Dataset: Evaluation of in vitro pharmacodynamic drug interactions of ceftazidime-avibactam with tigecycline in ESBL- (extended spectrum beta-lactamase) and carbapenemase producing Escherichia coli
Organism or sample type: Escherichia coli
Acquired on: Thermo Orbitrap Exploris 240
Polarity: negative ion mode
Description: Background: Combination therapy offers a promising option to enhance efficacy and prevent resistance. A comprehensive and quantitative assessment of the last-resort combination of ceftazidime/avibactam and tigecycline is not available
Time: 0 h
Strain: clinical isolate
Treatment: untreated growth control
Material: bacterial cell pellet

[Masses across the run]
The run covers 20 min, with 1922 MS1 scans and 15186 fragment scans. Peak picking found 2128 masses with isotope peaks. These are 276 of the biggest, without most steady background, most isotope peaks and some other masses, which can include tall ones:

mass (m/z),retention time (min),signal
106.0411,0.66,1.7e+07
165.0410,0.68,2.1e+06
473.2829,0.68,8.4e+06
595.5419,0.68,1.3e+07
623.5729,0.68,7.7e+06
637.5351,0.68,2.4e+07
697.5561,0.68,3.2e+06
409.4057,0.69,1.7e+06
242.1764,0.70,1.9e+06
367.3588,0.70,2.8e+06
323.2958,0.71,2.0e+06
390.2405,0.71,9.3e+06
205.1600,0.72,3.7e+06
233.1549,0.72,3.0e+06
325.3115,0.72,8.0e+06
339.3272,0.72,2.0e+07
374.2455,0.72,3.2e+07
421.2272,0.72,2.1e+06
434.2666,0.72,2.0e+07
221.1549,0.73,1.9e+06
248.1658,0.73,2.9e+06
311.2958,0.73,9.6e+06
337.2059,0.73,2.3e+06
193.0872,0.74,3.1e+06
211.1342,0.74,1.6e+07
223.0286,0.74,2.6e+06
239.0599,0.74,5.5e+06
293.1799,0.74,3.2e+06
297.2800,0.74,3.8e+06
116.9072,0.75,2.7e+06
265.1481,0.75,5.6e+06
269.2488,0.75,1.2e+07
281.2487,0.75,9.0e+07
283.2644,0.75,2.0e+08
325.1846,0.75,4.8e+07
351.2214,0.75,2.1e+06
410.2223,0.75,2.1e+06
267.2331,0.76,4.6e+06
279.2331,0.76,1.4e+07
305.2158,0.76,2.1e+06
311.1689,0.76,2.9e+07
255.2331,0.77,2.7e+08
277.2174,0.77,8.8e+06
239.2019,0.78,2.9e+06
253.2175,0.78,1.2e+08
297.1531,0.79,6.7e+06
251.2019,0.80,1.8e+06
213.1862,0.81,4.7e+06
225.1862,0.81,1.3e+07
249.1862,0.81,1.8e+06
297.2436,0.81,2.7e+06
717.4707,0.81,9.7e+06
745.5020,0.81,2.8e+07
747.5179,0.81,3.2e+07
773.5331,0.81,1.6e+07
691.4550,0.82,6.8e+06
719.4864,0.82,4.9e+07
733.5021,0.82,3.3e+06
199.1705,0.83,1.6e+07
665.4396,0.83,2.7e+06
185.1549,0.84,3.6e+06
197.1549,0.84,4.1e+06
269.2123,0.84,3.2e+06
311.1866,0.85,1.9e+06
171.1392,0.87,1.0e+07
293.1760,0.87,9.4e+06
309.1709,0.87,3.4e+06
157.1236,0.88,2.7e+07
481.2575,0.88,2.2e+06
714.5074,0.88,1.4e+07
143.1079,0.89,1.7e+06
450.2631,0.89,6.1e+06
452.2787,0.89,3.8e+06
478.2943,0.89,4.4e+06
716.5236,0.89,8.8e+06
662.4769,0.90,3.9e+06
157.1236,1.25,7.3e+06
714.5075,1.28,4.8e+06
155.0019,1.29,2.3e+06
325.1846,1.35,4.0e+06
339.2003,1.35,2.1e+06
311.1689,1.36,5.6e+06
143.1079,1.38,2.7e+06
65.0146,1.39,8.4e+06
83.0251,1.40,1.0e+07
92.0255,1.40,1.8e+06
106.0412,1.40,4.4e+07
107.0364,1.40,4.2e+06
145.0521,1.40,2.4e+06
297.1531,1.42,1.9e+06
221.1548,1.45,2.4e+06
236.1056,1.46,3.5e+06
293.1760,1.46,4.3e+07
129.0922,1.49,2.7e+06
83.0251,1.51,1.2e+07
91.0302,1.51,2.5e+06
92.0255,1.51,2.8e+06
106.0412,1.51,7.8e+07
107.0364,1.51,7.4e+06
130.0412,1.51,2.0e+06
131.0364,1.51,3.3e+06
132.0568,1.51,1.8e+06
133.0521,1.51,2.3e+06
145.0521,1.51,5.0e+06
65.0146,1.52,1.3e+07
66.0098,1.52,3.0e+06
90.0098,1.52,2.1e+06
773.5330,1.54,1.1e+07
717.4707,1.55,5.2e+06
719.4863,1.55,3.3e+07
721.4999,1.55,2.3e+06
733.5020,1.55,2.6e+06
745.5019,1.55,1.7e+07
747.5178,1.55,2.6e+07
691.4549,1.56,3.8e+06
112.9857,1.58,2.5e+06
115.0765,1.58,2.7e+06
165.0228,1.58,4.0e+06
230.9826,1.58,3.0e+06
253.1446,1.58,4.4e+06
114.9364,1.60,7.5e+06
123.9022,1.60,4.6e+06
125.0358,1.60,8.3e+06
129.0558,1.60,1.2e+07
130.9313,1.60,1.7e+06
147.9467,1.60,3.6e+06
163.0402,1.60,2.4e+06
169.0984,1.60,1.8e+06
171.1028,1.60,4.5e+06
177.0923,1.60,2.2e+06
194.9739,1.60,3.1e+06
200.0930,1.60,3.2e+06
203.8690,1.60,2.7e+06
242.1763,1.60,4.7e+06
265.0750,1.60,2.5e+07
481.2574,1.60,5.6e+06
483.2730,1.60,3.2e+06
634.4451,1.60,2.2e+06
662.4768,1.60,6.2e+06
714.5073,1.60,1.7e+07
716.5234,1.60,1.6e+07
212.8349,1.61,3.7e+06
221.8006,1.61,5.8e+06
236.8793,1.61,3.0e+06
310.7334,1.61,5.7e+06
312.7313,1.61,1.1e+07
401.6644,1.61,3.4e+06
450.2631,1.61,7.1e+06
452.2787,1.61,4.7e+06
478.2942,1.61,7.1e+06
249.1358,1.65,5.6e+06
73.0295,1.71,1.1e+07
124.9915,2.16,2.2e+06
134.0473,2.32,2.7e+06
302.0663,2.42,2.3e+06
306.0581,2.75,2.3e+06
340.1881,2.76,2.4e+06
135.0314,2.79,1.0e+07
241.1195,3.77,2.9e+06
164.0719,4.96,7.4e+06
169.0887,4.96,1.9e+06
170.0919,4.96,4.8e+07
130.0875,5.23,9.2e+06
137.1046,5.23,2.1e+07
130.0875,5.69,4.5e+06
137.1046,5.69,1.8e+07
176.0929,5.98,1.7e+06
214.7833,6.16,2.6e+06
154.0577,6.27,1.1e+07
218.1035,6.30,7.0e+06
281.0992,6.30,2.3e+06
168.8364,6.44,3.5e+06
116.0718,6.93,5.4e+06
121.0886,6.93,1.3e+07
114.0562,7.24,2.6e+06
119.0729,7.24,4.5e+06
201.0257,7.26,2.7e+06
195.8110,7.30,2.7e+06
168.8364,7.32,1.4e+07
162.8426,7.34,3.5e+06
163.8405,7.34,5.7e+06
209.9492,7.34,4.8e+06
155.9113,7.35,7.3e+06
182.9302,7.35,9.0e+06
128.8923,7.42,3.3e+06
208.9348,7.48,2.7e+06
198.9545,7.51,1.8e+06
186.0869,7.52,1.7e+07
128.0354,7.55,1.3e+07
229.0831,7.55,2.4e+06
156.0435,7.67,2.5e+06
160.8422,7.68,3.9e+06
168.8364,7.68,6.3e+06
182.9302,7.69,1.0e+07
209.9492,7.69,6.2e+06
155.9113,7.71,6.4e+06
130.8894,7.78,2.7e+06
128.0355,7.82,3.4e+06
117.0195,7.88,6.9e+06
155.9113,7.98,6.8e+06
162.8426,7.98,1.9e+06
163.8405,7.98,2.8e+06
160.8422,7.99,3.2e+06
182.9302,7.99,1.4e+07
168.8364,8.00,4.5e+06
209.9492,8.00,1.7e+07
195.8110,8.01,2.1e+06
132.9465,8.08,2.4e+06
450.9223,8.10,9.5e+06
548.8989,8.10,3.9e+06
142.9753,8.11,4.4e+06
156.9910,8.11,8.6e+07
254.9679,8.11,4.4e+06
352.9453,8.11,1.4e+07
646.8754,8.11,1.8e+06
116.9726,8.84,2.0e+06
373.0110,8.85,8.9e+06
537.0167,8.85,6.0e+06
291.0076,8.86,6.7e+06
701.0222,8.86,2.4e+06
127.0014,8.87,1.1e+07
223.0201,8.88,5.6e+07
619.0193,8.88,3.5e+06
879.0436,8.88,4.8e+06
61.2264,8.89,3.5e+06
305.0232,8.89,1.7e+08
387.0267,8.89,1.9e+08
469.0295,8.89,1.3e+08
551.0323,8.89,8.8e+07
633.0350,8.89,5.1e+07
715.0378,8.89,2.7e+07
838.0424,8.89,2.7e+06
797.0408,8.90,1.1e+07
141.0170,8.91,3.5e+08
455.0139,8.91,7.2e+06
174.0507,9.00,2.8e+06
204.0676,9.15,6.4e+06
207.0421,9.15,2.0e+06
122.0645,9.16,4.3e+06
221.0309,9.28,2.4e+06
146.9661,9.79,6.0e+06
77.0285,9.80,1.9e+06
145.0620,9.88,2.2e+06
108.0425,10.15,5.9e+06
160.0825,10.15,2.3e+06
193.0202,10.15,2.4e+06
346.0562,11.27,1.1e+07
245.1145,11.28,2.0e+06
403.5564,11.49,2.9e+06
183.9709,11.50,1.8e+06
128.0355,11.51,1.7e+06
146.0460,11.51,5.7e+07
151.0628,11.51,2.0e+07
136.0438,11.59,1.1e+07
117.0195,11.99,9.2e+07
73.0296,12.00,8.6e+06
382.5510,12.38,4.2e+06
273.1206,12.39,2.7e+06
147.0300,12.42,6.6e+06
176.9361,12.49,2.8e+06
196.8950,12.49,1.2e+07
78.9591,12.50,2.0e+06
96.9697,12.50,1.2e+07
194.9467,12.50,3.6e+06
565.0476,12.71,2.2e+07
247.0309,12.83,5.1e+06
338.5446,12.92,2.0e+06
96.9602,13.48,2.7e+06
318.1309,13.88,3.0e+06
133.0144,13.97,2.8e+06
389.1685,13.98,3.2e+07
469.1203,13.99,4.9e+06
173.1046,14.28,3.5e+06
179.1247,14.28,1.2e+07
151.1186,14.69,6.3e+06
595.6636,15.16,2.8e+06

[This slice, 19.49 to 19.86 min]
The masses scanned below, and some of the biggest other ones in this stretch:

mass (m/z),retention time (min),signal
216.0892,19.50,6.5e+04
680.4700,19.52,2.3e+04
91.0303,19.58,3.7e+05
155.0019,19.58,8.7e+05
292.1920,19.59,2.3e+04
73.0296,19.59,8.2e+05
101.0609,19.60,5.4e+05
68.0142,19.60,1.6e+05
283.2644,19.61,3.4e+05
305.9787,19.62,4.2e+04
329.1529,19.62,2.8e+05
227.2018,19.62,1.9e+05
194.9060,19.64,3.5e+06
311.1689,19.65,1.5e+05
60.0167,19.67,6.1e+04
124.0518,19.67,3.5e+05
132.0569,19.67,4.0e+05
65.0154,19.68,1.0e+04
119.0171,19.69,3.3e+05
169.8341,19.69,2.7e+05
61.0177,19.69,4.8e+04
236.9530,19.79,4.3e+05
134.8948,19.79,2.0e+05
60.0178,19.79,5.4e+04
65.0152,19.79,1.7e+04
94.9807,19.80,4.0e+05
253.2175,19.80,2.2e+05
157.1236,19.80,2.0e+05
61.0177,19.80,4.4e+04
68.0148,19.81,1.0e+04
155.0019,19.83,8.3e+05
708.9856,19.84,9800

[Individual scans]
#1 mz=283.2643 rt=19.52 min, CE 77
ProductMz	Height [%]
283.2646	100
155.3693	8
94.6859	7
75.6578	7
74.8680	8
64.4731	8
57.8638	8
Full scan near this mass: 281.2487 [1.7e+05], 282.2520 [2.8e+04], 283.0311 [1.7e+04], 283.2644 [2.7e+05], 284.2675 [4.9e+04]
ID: Ion formula probably C18H35O2-. This scan alone may not settle the call.

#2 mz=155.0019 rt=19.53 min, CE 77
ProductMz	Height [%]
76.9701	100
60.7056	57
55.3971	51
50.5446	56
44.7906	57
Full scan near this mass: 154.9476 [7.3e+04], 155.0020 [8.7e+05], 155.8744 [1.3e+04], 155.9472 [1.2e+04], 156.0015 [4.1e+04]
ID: Ion formula probably C3H7O5S-. This scan alone may not settle the call.

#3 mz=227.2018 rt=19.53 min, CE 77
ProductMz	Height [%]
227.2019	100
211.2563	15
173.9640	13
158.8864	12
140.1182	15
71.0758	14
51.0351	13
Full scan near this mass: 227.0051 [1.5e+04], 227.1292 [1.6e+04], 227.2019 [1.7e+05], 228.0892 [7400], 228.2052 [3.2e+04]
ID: Ion formula probably C14H27O2-.

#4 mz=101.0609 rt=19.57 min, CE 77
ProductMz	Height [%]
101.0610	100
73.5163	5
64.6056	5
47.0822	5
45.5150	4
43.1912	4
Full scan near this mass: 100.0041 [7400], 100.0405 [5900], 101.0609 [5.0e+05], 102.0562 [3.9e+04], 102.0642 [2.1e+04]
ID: Ion formula probably C5H9O2-. This scan alone may not settle the call.

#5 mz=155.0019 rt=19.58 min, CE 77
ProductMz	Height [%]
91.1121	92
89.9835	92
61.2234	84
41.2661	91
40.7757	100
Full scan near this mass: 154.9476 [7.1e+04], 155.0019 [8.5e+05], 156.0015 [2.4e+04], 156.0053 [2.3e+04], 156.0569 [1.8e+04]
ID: Ion formula probably C3H7O5S-. This scan alone may not settle the call.

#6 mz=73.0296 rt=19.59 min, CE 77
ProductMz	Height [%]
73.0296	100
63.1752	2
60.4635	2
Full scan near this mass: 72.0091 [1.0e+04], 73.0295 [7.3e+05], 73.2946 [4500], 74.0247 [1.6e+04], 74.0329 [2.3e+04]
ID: Ion formula probably C3H5O2-. This scan alone may not settle the call.

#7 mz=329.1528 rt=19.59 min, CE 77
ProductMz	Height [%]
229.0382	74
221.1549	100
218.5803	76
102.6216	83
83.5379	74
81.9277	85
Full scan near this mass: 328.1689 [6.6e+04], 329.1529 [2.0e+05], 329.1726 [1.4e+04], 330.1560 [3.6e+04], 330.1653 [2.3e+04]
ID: Ion formula probably C17H26ClO4-. This scan alone may not settle the call. Some main peaks are unassigned, so the spectrum may be mixed.

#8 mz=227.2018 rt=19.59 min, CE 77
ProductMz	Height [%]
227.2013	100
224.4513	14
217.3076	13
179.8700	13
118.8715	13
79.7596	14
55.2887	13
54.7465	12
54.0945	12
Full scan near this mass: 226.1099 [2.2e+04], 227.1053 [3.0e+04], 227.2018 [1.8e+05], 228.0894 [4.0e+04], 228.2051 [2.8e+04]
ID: Ion formula probably C14H27O2-. This scan alone may not settle the call. Some main peaks are unassigned, so the spectrum may be mixed.

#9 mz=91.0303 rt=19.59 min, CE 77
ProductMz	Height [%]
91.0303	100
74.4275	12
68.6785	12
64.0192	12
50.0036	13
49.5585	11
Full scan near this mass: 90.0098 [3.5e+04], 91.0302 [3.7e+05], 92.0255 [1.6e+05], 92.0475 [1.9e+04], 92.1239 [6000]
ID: Ion C5H3N2-, likely [M-H]- of C5H4N2; structure open.

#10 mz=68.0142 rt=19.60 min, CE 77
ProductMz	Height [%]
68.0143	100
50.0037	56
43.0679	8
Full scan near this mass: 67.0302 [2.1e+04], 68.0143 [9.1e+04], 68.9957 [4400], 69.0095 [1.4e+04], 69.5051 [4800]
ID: Ion C3H2NO-, likely [M-H]- of C3H3NO; structure open. Confidence 0.91.
Peaks:
68.0143 = precursor
50.0037 = C3N- (loss of H2O)

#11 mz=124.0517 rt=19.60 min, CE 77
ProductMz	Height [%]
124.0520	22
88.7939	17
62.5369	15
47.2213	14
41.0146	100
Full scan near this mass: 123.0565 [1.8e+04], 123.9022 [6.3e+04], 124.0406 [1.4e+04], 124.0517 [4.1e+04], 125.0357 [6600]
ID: Ion C5H6N3O-, likely [M-H]- of C5H7N3O; structure open. This scan alone may not settle the call. Confidence 0.87. The spectrum may be mixed.

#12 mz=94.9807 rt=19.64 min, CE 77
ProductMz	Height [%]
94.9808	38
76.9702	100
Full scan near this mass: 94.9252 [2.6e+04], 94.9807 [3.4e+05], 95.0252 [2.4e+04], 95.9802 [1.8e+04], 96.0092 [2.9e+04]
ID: The ion is CH3O3S-. This scan alone may not settle the call. Confidence 0.90.
Candidates for CH4O3S [M-H]-, with the chance of each:
0.15 Methanesulfonic acid, CS(=O)(=O)O
0.03 C=S(=O)(O)O
0.82 none of these
Peaks:
94.9808 = precursor
76.9702 = CHO2S- (loss of H2O)

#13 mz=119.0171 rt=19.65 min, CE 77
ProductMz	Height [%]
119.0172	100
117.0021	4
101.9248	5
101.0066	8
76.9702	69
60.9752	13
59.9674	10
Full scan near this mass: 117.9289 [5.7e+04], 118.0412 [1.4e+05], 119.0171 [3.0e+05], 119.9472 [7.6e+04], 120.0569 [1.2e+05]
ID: Ion formula probably C4H7O2S-. Confidence 0.51. Class: Sulfonyls.
Peaks:
119.0172 = precursor
101.0066 = C4H5OS- (loss of H2O)
76.9702 = CHO2S- (loss of C3H6)
60.9752 = CHOS- (loss of C3H6O)

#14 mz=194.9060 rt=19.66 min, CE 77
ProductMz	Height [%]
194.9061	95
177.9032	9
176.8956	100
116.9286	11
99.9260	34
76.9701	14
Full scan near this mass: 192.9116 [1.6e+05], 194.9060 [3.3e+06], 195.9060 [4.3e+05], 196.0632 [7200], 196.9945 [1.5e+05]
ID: Reads as inorganic or metal-containing ion. Confidence 0.80.

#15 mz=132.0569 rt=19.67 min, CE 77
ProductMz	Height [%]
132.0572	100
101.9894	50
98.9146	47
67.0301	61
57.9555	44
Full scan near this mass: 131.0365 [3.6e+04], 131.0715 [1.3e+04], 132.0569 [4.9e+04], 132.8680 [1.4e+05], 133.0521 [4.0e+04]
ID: Ion C7H6N3-, likely [M-H]- of C7H7N3; structure open.

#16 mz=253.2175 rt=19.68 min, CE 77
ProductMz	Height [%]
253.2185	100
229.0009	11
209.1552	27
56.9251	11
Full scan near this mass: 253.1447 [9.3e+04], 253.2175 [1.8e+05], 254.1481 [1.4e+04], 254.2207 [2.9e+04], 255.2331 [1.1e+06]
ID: Ion C16H29O2-, likely [M-H]- of C16H30O2; structure open. Confidence 0.71.
Peaks:
253.2185 = precursor
209.1552 = C13H21O2- (loss of C3H8)

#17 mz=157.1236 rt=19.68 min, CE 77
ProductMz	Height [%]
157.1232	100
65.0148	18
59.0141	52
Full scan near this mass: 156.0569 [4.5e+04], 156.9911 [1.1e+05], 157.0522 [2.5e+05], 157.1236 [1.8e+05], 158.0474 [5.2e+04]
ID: Ion C9H17O2-, likely [M-H]- of C9H18O2; structure open. This scan alone may not settle the call. Confidence 0.89. The spectrum may be mixed.
Candidates for C9H18O2 [M-H]-, with the chance of each:
0.29 Heptyl acetate, CCCCCCCOC(C)=O
0.71 none of these
Peaks:
157.1232 = precursor
59.0141 = C2H3O2- (loss of C7H14)

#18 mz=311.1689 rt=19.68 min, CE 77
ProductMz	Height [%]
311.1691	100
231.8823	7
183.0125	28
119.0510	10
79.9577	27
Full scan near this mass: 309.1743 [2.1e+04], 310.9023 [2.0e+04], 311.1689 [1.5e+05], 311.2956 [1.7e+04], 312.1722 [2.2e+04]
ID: Ion C17H27O3S-, likely [M-H]- of C17H28O3S; structure open. Confidence 0.94. Class: Benzene and substituted derivatives.
Candidates for C17H28O3S [M-H]-, with the chance of each:
0.14 4-undecan-3-ylbenzenesulfonic acid, CCCCCCCCC(CC)c1ccc(S(=O)(=O)O)cc1
0.09 C11-LAS, CCCCCCC(CCCC)c1ccc(S(=O)(=O)O)cc1
0.04 4-undecan-2-ylbenzenesulfonic acid, CCCCCCCCCC(C)c1ccc(S(=O)(=O)O)cc1
0.73 none of these
Peaks:
311.1691 = precursor
183.0125 = C8H7O3S-
119.0510 = C8H7O-

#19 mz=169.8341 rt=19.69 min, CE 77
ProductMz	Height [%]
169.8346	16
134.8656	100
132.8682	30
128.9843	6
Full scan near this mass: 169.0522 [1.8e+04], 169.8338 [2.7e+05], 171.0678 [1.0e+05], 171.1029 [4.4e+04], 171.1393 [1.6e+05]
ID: Reads as inorganic or metal-containing ion. This scan alone may not settle the call. Confidence 0.78.

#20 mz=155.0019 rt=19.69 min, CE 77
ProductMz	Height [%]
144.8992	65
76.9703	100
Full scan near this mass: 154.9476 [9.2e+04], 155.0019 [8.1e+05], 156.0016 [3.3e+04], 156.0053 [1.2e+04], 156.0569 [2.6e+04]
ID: Ion formula probably C3H7O5S-. This scan alone may not settle the call. Confidence 0.89.
Candidates for C3H8O5S [M-H]-, with the chance of each:
0.06 methyl 2,2-dihydroxyethanesulfonate, COS(=O)(=O)CC(O)O
0.03 ethoxy methyl sulfate, CCOOS(=O)(=O)OC
0.03 2-hydroxypropan-2-yl hydrogen sulfate, CC(C)(O)OS(=O)(=O)O
0.88 none of these
Peaks:
76.9703 = CHO2S- (loss of C2H6O3)

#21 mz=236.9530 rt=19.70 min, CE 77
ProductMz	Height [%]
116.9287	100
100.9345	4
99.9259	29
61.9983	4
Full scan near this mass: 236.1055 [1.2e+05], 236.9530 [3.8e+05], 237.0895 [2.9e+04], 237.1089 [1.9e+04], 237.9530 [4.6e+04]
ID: Reads as inorganic or metal-containing ion. This scan alone may not settle the call. Confidence 0.78.

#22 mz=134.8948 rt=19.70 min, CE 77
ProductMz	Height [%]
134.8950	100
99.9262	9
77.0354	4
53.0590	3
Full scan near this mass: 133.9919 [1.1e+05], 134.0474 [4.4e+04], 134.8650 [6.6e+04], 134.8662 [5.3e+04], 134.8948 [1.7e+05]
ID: Reads as inorganic or metal-containing ion. This scan alone may not settle the call. Confidence 0.78.

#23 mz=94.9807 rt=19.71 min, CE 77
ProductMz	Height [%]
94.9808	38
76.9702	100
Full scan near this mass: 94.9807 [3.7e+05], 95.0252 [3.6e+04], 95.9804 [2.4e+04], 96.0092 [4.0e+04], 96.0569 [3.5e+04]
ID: The ion is CH3O3S-. This scan alone may not settle the call. Confidence 0.94.
Candidates for CH4O3S [M-H]-, with the chance of each:
0.05 C=S(=O)(O)O
0.05 Methanesulfonic acid, CS(=O)(=O)O
0.90 none of these
Peaks:
94.9808 = precursor
76.9702 = CHO2S- (loss of H2O)

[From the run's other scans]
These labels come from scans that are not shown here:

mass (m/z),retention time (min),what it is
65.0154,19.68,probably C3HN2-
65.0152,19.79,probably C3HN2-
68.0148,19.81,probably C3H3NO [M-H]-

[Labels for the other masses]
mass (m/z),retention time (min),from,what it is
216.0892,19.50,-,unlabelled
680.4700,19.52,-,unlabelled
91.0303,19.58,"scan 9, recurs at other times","probably C5H4N2 [M-H]- (perhaps background, or a peak's tail)"
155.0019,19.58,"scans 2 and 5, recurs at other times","tentatively C3H7O5S- (perhaps background, or a peak's tail)"
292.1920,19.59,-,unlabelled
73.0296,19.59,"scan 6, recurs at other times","tentatively C3H5O2- (perhaps background, or a peak's tail)"
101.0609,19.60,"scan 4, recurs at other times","tentatively C5H9O2- (perhaps background, or a peak's tail)"
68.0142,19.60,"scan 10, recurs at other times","probably C3H3NO [M-H]- (perhaps background, or a peak's tail)"
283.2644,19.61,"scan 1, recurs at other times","tentatively C18H35O2- (perhaps background, or a peak's tail)"
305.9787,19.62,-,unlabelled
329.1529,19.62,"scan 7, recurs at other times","tentatively C17H26ClO4- (the spectrum may be mixed) (perhaps background, or a peak's tail)"
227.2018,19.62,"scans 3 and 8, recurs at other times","tentatively C14H27O2- (perhaps background, or a peak's tail)"
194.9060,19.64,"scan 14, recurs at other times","probably an inorganic or metal-containing ion (perhaps background, or a peak's tail)"
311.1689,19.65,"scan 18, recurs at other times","probably C17H28O3S [M-H]- (perhaps background, or a peak's tail)"
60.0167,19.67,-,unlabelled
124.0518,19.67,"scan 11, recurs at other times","probably C5H7N3O [M-H]- (the spectrum may be mixed) (perhaps background, or a peak's tail)"
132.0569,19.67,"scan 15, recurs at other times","probably C7H7N3 [M-H]- (perhaps background, or a peak's tail)"
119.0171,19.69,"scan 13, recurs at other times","tentatively C4H7O2S- (perhaps background, or a peak's tail)"
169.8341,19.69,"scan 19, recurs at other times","probably an inorganic or metal-containing ion (perhaps background, or a peak's tail)"
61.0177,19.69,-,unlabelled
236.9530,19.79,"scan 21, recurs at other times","probably an inorganic or metal-containing ion (perhaps background, or a peak's tail)"
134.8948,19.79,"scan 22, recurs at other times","probably an inorganic or metal-containing ion (perhaps background, or a peak's tail)"
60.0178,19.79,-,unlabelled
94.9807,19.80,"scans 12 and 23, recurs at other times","probably CH3O3S- (perhaps background, or a peak's tail)"
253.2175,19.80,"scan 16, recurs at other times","probably C16H30O2 [M-H]- (perhaps background, or a peak's tail)"
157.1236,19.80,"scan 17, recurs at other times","probably C9H18O2 [M-H]- (the spectrum may be mixed) (perhaps background, or a peak's tail)"
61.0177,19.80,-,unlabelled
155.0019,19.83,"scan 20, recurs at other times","tentatively C3H7O5S- (perhaps background, or a peak's tail)"
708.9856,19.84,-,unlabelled